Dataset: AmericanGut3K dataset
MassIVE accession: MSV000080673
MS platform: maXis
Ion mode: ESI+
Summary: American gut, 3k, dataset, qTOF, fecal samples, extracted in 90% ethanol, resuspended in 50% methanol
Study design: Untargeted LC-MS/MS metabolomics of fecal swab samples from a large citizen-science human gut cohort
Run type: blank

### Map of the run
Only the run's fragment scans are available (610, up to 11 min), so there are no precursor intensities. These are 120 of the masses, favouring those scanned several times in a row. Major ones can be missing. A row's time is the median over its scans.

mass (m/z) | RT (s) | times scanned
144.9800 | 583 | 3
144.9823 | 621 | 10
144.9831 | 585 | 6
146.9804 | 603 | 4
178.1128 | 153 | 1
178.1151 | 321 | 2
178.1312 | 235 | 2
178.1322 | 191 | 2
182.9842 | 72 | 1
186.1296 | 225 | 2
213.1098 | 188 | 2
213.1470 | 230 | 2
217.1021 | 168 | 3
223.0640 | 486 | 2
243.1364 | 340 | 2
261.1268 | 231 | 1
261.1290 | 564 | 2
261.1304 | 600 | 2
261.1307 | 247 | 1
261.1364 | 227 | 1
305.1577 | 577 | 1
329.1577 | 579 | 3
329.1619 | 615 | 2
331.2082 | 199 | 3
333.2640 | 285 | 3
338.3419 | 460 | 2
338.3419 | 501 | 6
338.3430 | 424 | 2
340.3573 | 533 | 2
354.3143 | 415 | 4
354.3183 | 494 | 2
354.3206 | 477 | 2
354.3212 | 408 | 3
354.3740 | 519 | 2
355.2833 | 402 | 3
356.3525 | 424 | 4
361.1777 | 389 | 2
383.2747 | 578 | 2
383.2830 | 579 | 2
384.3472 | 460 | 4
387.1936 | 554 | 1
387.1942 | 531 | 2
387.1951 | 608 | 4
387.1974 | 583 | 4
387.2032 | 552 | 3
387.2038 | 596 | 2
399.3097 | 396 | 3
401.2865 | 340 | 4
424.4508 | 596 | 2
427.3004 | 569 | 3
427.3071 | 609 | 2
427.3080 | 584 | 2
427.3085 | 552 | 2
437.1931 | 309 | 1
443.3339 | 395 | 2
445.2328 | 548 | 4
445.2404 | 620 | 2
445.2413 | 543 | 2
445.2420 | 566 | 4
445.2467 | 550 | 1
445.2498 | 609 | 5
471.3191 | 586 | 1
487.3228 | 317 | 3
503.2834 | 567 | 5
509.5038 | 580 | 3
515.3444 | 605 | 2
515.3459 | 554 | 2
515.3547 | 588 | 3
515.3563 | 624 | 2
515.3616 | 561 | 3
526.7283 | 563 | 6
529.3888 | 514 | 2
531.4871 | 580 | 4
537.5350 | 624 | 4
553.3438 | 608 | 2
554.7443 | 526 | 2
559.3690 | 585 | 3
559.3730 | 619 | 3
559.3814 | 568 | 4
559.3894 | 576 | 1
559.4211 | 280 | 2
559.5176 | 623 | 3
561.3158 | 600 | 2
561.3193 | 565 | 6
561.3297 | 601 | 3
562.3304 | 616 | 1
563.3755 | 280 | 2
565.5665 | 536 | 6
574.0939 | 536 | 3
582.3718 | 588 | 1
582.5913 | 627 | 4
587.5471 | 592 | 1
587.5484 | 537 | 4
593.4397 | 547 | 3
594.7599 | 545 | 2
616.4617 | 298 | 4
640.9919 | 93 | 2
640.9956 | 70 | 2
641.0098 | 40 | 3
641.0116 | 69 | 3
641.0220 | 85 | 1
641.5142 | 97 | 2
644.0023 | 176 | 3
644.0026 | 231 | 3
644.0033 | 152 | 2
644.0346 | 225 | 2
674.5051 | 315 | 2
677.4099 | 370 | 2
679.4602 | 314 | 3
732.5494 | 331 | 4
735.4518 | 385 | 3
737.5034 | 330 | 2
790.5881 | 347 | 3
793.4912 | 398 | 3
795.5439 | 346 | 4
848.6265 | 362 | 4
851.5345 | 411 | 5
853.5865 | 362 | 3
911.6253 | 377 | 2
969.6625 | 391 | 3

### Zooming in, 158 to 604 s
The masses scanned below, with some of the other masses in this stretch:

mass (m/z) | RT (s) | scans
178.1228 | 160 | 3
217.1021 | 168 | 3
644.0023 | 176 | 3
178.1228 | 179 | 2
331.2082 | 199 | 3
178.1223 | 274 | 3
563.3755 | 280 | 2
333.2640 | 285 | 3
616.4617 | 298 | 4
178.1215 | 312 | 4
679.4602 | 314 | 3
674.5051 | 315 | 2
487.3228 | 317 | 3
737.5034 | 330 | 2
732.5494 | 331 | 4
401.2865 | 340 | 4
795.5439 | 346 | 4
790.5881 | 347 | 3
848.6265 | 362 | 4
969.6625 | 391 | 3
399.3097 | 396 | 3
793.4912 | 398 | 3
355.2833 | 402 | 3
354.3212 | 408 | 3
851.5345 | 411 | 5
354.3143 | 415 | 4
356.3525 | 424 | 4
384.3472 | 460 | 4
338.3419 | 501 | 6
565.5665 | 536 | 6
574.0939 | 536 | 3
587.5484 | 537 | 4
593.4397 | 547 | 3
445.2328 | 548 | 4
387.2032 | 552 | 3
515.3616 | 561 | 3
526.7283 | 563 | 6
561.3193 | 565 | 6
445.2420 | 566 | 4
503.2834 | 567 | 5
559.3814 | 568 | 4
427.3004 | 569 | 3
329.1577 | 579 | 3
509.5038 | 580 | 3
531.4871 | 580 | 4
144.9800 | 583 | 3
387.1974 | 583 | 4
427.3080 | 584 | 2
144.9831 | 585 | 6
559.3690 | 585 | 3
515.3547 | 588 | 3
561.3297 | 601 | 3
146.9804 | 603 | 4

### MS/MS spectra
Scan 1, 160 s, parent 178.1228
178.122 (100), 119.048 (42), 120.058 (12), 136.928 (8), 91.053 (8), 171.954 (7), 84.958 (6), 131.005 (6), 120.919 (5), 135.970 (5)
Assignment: Ion formula C11H16NO+; adduct and structure open.

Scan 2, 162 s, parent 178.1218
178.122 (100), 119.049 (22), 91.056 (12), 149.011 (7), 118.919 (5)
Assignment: Best ion formula, uncertain: C11H16NO+. This scan alone may not settle the call.

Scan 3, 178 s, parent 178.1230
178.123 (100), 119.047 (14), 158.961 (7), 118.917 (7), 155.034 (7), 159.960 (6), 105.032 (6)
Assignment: Ion formula C11H16NO+; adduct and structure open. This scan alone may not settle the call.

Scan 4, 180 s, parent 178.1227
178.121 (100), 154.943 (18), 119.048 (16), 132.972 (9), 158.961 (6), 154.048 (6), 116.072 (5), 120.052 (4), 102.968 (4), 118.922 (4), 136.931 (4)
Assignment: Best ion formula, uncertain: C11H16NO+.

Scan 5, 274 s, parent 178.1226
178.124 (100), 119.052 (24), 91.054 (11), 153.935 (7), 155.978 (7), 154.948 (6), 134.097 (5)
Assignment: Best ion formula, uncertain: C11H16NO+.

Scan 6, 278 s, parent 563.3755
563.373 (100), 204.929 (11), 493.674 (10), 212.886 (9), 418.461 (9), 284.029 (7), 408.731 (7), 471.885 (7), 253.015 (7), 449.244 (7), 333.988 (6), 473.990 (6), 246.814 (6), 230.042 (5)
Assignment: Best ion formula, uncertain: C27H56NaO10+. This ion alone may not settle the call.

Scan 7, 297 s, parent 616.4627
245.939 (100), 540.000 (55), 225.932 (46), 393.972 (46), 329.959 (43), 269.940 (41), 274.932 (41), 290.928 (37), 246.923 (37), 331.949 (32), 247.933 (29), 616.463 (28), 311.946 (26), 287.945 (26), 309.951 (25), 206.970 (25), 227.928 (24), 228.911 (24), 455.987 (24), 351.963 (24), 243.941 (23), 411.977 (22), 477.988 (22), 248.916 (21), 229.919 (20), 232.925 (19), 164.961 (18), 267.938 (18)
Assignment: Best ion formula, uncertain: C30H66NO11+. This scan alone may not settle the call. Much of the strong signal is not assigned to this ion.

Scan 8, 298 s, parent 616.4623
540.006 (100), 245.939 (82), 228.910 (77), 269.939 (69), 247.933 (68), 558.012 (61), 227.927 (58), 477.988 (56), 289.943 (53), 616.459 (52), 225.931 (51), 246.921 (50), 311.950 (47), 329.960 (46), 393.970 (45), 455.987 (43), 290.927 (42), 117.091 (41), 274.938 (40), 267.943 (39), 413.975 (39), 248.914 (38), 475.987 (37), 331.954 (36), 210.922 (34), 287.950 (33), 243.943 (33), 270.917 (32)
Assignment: Best ion formula, uncertain: C30H66NO11+. This scan alone may not settle the call. Much of the strong signal is not assigned to this ion.

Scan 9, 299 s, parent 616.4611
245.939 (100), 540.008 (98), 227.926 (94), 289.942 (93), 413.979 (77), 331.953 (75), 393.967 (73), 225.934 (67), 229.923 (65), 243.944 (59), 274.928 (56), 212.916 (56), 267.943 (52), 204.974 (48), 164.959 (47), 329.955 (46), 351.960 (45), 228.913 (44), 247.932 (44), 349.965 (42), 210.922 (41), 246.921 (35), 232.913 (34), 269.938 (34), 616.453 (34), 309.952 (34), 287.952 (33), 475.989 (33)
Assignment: Best ion formula, uncertain: C30H66NO11+. This scan alone may not settle the call. Much of the strong signal is not assigned to this ion.

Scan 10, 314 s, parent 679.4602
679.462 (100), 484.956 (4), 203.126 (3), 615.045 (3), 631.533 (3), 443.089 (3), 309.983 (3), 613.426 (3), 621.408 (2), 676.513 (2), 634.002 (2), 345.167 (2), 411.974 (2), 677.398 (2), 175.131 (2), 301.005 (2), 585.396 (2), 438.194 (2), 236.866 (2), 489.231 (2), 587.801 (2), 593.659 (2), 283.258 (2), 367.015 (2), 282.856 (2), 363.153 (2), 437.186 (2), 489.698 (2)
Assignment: Best ion formula, uncertain: C33H68NaO12+. This ion alone may not settle the call.

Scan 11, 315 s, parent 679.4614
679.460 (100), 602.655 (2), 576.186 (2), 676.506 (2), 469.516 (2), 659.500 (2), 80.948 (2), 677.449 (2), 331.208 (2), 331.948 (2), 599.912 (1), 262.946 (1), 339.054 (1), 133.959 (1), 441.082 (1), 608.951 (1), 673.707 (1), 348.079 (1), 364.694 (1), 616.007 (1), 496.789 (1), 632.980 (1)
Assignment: Best ion formula, uncertain: C33H68NaO12+. This ion alone may not settle the call.

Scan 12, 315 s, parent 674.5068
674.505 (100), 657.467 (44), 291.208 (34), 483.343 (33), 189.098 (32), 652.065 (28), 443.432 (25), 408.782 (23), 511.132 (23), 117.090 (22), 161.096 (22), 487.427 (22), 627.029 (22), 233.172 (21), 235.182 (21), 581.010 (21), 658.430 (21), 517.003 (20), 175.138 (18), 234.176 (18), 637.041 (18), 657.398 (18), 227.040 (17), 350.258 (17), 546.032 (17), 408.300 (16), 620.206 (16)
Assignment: Best ion formula, uncertain: C33H72NO12+. This scan alone may not settle the call.

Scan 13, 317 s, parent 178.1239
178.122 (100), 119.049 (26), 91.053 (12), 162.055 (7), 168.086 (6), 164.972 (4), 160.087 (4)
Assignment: Best ion formula, uncertain: C11H16NO+. This scan alone may not settle the call.

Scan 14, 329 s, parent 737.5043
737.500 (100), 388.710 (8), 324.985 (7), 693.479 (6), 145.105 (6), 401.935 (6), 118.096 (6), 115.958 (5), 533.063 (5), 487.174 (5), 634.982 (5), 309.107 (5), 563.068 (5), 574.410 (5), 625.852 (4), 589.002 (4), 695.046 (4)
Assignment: Best ion formula, uncertain: C36H74NaO13+. This ion alone may not settle the call.

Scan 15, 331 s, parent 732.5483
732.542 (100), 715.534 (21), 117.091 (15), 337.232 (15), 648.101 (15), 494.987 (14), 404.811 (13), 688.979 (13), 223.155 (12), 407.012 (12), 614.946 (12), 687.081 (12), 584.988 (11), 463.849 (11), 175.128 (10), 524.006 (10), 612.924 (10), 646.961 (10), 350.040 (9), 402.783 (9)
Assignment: Best ion formula, uncertain: C36H78NO13+. This scan alone may not settle the call. Much of the strong signal is not assigned to this ion.

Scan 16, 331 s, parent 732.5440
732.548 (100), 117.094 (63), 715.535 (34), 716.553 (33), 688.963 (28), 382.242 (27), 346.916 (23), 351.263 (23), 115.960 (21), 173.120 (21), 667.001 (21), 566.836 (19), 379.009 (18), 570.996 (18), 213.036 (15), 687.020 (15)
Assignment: Best ion formula, uncertain: C36H78NO13+. This scan alone may not settle the call. Much of the strong signal is not assigned to this ion.

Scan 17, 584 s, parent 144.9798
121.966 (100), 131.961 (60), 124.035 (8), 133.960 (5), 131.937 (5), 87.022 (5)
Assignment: Likely inorganic or metal-containing ion. This scan alone may not settle the call. Confidence 0.59.

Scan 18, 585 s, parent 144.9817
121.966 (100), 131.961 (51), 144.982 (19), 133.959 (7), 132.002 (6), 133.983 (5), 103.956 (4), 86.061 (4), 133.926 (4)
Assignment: Likely inorganic or metal-containing ion. Confidence 0.80.

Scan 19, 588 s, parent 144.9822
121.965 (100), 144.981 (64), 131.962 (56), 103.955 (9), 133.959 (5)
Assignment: Likely inorganic or metal-containing ion. Confidence 0.80.

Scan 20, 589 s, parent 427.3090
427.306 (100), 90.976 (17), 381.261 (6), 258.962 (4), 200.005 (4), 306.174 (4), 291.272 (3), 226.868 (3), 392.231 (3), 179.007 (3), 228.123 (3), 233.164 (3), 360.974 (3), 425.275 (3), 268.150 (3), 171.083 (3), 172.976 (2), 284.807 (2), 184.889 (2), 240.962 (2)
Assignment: Best ion formula, uncertain: C25H39N4O2+. This scan alone may not settle the call.

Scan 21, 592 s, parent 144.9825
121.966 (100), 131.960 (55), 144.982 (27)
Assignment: Likely inorganic or metal-containing ion. Confidence 0.80.

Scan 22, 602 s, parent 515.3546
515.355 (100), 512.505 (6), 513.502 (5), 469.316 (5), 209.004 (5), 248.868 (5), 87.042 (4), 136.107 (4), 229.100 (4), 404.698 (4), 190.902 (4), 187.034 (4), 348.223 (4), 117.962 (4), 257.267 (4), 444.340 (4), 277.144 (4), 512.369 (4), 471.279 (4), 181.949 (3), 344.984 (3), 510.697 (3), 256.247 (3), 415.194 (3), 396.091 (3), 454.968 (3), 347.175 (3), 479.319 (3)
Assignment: Best ion formula, uncertain: C28H51O8+. This scan alone may not settle the call.

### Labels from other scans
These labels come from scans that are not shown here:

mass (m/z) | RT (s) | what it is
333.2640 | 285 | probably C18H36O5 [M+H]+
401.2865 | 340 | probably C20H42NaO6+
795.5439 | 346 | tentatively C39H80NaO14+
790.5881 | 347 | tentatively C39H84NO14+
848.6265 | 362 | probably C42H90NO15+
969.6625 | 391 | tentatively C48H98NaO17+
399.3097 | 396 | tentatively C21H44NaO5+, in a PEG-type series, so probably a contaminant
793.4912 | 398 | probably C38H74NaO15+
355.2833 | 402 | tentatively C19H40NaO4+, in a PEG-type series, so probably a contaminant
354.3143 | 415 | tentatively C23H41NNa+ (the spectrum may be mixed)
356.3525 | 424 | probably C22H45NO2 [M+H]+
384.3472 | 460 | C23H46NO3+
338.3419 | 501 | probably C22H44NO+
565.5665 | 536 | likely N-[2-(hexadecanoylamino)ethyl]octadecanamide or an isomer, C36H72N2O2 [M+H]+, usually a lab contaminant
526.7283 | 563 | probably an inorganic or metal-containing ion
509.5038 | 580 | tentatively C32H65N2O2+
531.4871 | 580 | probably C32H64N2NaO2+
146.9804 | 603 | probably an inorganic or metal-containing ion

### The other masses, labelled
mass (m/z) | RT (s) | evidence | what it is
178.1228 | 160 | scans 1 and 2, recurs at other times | probably C11H16NO+ (perhaps background, or a peak's tail)
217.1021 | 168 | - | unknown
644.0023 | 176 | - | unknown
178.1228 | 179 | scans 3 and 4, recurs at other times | probably C11H16NO+ (perhaps background, or a peak's tail)
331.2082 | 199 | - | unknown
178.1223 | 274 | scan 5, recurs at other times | tentatively C11H16NO+ (perhaps background, or a peak's tail)
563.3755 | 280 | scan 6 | tentatively C27H56NaO10+
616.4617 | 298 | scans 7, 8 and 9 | tentatively C30H66NO11+ (the spectrum may be mixed)
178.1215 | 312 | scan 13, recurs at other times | tentatively C11H16NO+ (perhaps background, or a peak's tail)
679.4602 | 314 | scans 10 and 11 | tentatively C33H68NaO12+
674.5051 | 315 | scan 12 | tentatively C33H72NO12+
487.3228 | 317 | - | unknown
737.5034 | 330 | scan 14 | tentatively C36H74NaO13+
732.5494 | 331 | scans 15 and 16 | tentatively C36H78NO13+ (the spectrum may be mixed)
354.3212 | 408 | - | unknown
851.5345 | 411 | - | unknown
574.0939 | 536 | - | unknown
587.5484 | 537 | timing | probably [M+Na]+ of the molecule that gives 565.5665 (likely N-[2-(hexadecanoylamino)ethyl]octadecanamide or an isomer), usually a lab contaminant
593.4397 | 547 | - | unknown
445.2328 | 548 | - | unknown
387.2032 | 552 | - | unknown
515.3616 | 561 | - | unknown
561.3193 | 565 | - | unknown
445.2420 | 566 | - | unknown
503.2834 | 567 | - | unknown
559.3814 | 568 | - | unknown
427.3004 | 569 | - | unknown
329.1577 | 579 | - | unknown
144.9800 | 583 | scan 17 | probably an inorganic or metal-containing ion
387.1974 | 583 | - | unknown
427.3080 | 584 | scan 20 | tentatively C25H39N4O2+
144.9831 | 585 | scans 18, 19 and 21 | probably an inorganic or metal-containing ion
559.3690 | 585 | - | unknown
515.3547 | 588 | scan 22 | tentatively C28H51O8+
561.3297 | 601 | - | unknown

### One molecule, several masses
- At 536 s, 2 masses probably come from one molecule, likely N-[2-(hexadecanoylamino)ethyl]octadecanamide or an isomer (C36H72N2O2), usually a lab contaminant: 565.5665 [M+H]+ and 587.5484 [M+Na]+.